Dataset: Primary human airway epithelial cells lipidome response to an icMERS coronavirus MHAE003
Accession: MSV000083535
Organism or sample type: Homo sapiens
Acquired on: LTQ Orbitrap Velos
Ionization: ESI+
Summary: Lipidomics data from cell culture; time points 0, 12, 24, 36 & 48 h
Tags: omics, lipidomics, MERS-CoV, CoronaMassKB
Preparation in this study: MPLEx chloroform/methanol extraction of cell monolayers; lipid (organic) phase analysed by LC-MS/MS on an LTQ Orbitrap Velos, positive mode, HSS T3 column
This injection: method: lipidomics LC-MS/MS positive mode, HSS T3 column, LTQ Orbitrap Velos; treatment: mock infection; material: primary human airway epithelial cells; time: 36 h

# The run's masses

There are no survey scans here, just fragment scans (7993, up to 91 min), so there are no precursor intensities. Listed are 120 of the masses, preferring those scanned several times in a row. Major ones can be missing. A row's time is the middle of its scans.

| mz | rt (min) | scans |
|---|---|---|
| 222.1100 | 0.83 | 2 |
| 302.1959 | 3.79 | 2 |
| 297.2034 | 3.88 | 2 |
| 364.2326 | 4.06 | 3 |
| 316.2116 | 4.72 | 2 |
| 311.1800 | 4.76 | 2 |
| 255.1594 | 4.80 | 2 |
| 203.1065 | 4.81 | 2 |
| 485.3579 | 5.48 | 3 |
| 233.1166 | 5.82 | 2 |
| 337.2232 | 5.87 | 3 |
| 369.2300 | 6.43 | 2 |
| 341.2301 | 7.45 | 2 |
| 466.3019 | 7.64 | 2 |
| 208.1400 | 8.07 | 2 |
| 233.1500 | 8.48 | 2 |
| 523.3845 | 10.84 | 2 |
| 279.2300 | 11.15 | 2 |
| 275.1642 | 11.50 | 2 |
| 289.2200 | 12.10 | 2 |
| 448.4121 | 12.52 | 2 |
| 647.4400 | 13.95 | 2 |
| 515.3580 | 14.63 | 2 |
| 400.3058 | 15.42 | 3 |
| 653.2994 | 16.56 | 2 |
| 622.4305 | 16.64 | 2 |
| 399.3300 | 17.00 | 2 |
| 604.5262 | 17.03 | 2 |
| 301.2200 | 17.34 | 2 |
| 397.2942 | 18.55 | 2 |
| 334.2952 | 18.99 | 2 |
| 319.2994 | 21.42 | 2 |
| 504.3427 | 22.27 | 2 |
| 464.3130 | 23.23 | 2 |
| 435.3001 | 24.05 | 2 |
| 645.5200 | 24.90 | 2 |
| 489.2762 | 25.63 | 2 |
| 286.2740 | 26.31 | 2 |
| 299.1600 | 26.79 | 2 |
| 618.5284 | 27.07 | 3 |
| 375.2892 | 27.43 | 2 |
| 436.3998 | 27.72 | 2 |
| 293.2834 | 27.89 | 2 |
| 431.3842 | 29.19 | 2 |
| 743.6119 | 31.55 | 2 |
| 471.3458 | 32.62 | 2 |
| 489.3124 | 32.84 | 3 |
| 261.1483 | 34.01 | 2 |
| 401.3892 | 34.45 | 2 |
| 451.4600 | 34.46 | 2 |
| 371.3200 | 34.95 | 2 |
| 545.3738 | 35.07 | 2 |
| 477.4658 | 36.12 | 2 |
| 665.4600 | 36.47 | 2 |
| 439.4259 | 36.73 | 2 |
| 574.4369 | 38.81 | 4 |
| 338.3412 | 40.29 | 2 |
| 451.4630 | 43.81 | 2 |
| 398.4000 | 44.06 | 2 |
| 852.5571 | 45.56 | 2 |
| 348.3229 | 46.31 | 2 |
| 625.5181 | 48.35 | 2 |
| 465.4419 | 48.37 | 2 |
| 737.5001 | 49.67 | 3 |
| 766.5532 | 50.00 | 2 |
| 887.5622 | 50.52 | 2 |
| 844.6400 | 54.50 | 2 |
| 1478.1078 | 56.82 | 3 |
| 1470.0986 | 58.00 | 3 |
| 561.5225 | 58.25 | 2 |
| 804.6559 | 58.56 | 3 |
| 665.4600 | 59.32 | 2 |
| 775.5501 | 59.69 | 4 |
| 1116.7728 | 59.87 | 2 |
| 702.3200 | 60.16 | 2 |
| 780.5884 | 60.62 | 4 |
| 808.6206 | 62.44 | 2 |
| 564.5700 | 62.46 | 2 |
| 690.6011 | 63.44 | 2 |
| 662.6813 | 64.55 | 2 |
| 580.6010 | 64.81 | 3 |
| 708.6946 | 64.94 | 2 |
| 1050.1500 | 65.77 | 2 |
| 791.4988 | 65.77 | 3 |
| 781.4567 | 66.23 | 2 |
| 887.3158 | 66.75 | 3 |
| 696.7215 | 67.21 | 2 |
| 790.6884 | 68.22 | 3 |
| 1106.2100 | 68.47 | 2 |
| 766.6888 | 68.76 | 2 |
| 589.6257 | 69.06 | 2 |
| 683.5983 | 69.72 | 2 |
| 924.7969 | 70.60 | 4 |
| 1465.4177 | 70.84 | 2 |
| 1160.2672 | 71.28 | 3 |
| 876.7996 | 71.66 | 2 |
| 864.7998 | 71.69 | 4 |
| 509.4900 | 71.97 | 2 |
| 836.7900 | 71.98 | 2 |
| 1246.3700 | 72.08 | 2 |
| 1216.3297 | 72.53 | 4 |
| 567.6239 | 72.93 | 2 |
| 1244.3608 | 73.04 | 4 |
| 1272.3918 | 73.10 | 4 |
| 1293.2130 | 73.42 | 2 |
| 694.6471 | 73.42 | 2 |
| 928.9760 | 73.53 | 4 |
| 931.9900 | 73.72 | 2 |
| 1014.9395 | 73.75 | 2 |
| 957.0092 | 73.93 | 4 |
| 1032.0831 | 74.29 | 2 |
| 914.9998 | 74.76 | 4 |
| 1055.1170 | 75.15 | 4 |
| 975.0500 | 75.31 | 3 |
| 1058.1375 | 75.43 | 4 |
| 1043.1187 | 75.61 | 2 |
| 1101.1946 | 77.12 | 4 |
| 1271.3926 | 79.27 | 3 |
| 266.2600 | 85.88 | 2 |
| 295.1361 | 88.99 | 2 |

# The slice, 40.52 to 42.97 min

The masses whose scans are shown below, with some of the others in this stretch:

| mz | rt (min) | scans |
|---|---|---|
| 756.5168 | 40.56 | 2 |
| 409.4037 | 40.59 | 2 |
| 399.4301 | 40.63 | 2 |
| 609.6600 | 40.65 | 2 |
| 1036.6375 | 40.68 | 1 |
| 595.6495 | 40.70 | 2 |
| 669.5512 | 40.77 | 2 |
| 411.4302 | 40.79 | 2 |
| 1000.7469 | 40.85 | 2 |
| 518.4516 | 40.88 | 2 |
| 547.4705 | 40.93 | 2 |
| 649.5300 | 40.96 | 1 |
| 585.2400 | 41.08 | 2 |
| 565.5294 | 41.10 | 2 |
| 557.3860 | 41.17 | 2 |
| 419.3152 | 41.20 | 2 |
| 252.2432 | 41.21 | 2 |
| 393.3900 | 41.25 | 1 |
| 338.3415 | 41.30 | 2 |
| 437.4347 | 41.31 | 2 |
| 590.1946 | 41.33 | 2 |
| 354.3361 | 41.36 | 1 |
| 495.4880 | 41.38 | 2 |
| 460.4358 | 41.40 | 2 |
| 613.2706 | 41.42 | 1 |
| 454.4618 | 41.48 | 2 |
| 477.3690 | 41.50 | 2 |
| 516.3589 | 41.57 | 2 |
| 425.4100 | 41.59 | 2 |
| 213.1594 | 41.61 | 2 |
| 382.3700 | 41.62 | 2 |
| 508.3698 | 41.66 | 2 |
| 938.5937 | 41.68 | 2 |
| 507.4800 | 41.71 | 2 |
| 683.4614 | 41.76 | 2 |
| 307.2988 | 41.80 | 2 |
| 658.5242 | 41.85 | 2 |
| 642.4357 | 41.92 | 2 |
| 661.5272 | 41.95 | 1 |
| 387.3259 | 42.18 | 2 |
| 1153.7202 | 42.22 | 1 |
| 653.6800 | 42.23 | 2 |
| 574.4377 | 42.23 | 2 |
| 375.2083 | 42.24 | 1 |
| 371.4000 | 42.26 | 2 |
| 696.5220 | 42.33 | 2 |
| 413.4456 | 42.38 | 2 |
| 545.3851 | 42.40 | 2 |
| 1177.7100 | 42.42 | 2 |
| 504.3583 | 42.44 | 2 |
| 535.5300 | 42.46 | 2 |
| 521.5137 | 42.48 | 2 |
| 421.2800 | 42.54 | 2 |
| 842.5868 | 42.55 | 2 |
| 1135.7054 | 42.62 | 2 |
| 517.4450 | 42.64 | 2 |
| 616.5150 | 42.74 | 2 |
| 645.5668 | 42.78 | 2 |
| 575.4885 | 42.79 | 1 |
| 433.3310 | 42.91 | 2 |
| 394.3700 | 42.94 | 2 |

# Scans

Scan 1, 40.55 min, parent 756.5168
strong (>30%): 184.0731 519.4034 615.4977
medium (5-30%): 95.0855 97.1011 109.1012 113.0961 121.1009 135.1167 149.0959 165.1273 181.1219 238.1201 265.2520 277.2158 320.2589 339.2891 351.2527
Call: The ion is C41H75NO9P+. Estimated probability 0.93. Class: Glycerophospholipids.
Fragment ions:
95.0855 C7H11+
97.1011 C7H13+
109.1012 C8H13+
113.0961 C7H13O+
121.1009 C9H13+
135.1167 C10H15+
149.0959 C10H13O+
165.1273 C11H17O+
181.1219 C11H17O2+
184.0731 C5H15NO4P+
238.1201 C9H21NO4P+
265.2520 C18H33O+
277.2158 C18H29O2+
320.2589 C20H34NO2+
339.2891 C21H39O3+
351.2527 C21H35O4+
519.4034 C32H55O5+
615.4977 C39H67O5+

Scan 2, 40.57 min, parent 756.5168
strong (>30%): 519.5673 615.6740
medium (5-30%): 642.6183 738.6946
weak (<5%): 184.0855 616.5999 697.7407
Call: The ion is C41H75NO9P+. A better scan would help confirm this. Some main peaks are unassigned, so the spectrum may be mixed.

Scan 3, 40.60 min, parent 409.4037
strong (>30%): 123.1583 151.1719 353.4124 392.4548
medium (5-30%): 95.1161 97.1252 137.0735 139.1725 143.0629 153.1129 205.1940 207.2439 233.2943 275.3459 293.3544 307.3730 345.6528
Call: The ion is C27H53O2+. A better scan would help confirm this.

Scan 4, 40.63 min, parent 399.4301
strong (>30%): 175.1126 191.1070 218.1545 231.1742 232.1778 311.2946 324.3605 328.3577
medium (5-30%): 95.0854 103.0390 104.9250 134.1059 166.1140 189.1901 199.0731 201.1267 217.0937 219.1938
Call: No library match. Formula: undetermined. Small ions: 103.0390 C4H7O3+, 95.0854 C7H11+.

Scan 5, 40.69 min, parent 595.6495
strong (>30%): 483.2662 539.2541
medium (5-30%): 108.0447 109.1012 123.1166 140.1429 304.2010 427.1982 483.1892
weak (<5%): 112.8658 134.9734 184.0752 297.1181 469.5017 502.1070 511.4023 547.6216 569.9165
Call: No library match. Formula: undetermined. Small ions: 140.1429 C9H18N+, 123.1166 C9H15+, 109.1012 C8H13+.

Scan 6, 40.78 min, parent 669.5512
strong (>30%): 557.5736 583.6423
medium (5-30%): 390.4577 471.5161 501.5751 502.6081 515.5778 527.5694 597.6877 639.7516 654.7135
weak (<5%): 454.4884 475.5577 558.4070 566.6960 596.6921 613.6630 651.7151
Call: Reads as inorganic or metal-containing ion. A better scan would help confirm this. Estimated probability 0.67.

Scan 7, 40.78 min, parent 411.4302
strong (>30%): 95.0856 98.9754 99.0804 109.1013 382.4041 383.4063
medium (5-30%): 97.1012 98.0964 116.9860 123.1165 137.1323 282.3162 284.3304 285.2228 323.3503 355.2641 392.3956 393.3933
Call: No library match. Formula: undetermined. Small ions: 137.1323 C10H17+, 123.1165 C9H15+, 109.1013 C8H13+, 98.0964 C6H12N+, 97.1012 C7H13+, 95.0856 C7H11+.

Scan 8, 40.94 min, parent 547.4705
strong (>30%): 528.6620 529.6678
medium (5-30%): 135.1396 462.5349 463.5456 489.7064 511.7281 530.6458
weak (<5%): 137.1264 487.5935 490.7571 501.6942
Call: The ion is C35H63O4+. A better scan would help confirm this. Some main peaks are unassigned, so the spectrum may be mixed.

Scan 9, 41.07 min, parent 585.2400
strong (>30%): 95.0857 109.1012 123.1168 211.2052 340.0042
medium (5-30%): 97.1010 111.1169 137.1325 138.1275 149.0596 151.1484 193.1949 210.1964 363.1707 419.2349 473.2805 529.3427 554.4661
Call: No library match. Formula: undetermined. Small ions: 151.1484 C11H19+, 138.1275 C9H16N+, 137.1325 C10H17+, 123.1168 C9H15+, 111.1169 C8H15+, 109.1012 C8H13+, 97.1010 C7H13+, 95.0857 C7H11+.

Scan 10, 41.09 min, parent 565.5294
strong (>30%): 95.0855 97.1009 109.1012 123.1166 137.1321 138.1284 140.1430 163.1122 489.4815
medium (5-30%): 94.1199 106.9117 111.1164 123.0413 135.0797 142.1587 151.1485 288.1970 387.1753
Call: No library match. Candidate ion formulas, none certain: C35H69N2O3+ 0.28. Small ions: 151.1485 C11H19+, 142.1587 C9H20N+, 140.1430 C9H18N+, 138.1284 C9H16N+, 123.1166 C9H15+, 111.1164 C8H15+, 109.1012 C8H13+, 97.1009 C7H13+, 95.0855 C7H11+.

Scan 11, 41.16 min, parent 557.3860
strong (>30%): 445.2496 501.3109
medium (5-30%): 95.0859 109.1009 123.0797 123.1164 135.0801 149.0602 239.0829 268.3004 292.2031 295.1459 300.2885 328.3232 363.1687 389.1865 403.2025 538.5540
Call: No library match. Formula: undetermined. Small ions: 123.1164 C9H15+, 109.1009 C8H13+, 95.0859 C7H11+.

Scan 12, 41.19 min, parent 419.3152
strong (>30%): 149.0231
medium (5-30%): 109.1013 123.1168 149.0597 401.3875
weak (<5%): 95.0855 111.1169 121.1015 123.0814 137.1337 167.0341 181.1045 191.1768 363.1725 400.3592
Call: Likely formula C26H42O4 ([M+H]+, ion C26H43O4+). Estimated probability 0.91.
Fragment ions:
95.0855 C7H11+
109.1013 C8H13+
123.1168 C9H15+
149.0231 C8H5O3+
149.0597 C9H9O2+

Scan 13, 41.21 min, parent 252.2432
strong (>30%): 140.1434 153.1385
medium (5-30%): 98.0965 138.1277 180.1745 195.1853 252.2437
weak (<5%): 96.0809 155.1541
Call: Likely formula C15H29N3 ([M+H]+, ion C15H30N3+). Estimated probability 0.98.
Fragment ions:
98.0965 C6H12N+
138.1277 C9H16N+
140.1434 C9H18N+
153.1385 C9H17N2+ loss of C6H13N
155.1541 C9H19N2+ loss of C6H11N
180.1745 C12H22N+ loss of C3H8N2
195.1853 C12H23N2+ loss of C3H7N
252.2437 precursor

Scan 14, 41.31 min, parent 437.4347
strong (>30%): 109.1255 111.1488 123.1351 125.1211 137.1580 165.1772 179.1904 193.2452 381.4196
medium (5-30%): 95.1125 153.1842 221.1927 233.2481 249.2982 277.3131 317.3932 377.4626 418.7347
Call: The ion is C29H57O2+. A better scan would help confirm this. Some main peaks are unassigned, so the spectrum may be mixed.

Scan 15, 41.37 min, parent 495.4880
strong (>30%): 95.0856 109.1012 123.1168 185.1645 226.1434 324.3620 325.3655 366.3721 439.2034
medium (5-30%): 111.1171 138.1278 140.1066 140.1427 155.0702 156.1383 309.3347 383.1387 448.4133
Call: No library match. Formula: undetermined. Small ions: 140.1427 C9H18N+, 138.1278 C9H16N+, 123.1168 C9H15+, 111.1171 C8H15+, 109.1012 C8H13+, 95.0856 C7H11+.

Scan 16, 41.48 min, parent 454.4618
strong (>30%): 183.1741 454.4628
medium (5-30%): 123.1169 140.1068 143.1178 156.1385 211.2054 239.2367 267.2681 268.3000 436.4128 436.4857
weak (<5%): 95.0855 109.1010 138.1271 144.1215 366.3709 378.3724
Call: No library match. Formula: undetermined. Small ions: 123.1169 C9H15+, 109.1010 C8H13+, 95.0855 C7H11+.

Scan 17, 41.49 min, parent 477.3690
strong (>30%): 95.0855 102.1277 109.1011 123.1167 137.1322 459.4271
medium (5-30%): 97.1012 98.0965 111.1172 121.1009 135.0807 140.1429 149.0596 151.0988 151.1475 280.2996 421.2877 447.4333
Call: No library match. Candidate ion formulas, none certain: C28H49N2O4+ 0.10. Small ions: 140.1429 C9H18N+, 137.1322 C10H17+, 123.1167 C9H15+, 121.1009 C9H13+, 111.1172 C8H15+, 109.1011 C8H13+, 102.1277 C6H16N+, 98.0965 C6H12N+, 97.1012 C7H13+, 95.0855 C7H11+.

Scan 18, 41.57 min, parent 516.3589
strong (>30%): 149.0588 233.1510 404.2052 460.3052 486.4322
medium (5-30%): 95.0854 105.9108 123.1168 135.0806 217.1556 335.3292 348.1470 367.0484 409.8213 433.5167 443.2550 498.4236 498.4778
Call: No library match. Formula: undetermined. Small ions: 123.1168 C9H15+, 95.0854 C7H11+.

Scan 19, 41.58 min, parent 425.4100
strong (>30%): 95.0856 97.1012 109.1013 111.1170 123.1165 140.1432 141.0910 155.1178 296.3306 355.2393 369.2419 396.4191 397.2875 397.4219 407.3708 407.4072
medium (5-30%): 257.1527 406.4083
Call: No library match. Formula: undetermined. Small ions: 140.1432 C9H18N+, 123.1165 C9H15+, 111.1170 C8H15+, 109.1013 C8H13+, 97.1012 C7H13+, 95.0856 C7H11+.

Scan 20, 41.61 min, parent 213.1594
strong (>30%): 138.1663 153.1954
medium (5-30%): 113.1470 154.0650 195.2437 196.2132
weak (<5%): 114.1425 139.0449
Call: Ion formula probably C11H21N2O2+. A better scan would help confirm this. Some main peaks are unassigned, so the spectrum may be mixed.

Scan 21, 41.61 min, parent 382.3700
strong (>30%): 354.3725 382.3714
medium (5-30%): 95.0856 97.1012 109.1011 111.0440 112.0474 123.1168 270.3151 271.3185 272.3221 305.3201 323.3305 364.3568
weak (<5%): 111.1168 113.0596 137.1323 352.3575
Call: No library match. Formula: undetermined. Small ions: 137.1323 C10H17+, 123.1168 C9H15+, 111.1168 C8H15+, 109.1011 C8H13+, 97.1012 C7H13+, 95.0856 C7H11+.

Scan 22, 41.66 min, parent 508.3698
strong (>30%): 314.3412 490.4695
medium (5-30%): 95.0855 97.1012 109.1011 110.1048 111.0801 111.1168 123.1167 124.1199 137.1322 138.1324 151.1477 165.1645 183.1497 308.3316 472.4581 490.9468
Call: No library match. Formula: undetermined. Small ions: 165.1645 C12H21+, 151.1477 C11H19+, 137.1322 C10H17+, 123.1167 C9H15+, 111.1168 C8H15+, 109.1011 C8H13+, 97.1012 C7H13+, 95.0855 C7H11+.

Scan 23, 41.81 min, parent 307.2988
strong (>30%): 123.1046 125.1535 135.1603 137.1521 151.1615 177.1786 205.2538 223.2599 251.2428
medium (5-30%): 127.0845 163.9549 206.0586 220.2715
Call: The ion is C21H39O+. A better scan would help confirm this. Some main peaks are unassigned, so the spectrum may be mixed.

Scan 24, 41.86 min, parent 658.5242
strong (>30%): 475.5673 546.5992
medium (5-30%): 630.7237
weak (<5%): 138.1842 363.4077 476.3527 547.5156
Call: Reads as inorganic or metal-containing ion. A better scan would help confirm this. Estimated probability 0.76.

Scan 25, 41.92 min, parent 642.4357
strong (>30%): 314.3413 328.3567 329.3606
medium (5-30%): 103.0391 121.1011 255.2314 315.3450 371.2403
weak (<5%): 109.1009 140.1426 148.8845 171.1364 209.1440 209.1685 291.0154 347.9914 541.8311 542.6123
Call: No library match. Formula: undetermined. Small ions: 121.1011 C9H13+, 103.0391 C4H7O3+.

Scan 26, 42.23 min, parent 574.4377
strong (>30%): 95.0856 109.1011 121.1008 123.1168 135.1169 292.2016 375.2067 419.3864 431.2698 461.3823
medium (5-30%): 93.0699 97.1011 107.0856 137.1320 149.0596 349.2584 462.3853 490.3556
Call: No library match. Formula: undetermined. Small ions: 135.1169 C10H15+, 123.1168 C9H15+, 121.1008 C9H13+, 109.1011 C8H13+, 107.0856 C8H11+, 97.1011 C7H13+, 95.0856 C7H11+, 93.0699 C7H9+.

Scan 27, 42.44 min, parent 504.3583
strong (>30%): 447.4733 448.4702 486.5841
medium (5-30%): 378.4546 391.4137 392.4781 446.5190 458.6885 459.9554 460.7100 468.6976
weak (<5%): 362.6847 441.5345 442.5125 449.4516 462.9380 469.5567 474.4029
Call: Ion formula probably C30H51NO3P+. This ion alone may not settle the call. Some main peaks are unassigned, so the spectrum may be mixed.

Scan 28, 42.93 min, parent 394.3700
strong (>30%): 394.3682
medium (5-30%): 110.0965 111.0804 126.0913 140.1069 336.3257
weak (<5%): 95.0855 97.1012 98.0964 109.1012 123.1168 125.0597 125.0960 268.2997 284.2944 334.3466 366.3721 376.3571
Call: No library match. Candidate ion formulas, none certain: C25H48NO2+ 0.73. If C25H48NO2+: assigned ions: 376.3571 C25H46NO+, 366.3721 C24H48NO+, 336.3257 C22H42NO+, 334.3466 C23H44N+, 284.2944 C18H38NO+, 268.2997 C18H38N+, 140.1069 C8H14NO+, 126.0913 C7H12NO+, 125.0960 C8H13O+, 125.0597 C7H9O2+, 123.1168 C9H15+, 111.0804 C7H11O+, 110.0965 C7H12N+, 109.1012 C8H13+, 98.0964 C6H12N+, 97.1012 C7H13+, 95.0855 C7H11+.

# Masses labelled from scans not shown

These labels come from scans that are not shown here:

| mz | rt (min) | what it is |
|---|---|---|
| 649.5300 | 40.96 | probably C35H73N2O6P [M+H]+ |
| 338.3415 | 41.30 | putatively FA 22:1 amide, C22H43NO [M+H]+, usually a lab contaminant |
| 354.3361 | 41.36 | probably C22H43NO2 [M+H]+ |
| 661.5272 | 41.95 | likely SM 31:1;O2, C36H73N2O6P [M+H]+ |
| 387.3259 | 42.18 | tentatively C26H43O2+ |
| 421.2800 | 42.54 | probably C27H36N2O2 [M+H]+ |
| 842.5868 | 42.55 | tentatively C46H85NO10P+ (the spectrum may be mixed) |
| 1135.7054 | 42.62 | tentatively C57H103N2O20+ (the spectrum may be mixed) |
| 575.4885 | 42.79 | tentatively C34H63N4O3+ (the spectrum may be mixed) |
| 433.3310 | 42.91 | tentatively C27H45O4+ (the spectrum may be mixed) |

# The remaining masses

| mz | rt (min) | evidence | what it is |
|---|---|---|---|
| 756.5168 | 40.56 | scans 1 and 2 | C41H75NO9P+ |
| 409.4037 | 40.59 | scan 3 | probably C27H53O2+ |
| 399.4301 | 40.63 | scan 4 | unlabelled |
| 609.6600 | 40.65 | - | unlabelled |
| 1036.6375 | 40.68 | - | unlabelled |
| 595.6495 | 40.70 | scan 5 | unlabelled |
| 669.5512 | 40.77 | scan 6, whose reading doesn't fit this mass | unlabelled |
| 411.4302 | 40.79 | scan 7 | unlabelled |
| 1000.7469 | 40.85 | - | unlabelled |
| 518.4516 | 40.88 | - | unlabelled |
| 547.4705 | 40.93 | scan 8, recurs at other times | probably C35H63O4+ (the spectrum may be mixed) (perhaps background, or a peak's tail) |
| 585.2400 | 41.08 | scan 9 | unlabelled |
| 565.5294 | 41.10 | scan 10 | unlabelled |
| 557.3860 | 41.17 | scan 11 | unlabelled |
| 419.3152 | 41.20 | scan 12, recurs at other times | probably C26H42O4 [M+H]+ (perhaps background, or a peak's tail) |
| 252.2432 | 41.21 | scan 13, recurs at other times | probably C15H29N3 [M+H]+ (perhaps background, or a peak's tail) |
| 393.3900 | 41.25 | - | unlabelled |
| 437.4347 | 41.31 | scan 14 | probably C29H57O2+ (the spectrum may be mixed) |
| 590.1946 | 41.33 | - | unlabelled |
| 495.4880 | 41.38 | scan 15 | unlabelled |
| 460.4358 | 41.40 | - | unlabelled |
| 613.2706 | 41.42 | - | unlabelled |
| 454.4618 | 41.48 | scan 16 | unlabelled |
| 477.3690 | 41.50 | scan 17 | unlabelled |
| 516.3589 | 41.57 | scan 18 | unlabelled |
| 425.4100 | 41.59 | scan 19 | unlabelled |
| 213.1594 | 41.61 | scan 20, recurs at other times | tentatively C11H21N2O2+ (the spectrum may be mixed) (perhaps background, or a peak's tail) |
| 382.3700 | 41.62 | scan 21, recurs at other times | unlabelled (perhaps background, or a peak's tail) |
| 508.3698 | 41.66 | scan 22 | unlabelled |
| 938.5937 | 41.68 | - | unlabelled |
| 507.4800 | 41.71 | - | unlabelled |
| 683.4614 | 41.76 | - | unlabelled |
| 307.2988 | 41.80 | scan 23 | probably C21H39O+ (the spectrum may be mixed) |
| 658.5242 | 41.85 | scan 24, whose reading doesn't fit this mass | unlabelled |
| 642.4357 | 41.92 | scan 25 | unlabelled |
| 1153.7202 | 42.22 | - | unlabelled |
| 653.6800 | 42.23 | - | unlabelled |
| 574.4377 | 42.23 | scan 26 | unlabelled |
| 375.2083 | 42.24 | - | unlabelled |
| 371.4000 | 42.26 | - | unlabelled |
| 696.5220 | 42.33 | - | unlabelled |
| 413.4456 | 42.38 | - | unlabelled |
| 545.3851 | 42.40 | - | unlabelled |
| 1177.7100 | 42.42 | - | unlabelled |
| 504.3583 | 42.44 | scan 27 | tentatively C30H51NO3P+ (the spectrum may be mixed) |
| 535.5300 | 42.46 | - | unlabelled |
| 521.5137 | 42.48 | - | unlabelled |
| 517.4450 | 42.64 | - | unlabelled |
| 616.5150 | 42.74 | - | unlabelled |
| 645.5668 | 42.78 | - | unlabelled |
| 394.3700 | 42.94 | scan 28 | unlabelled |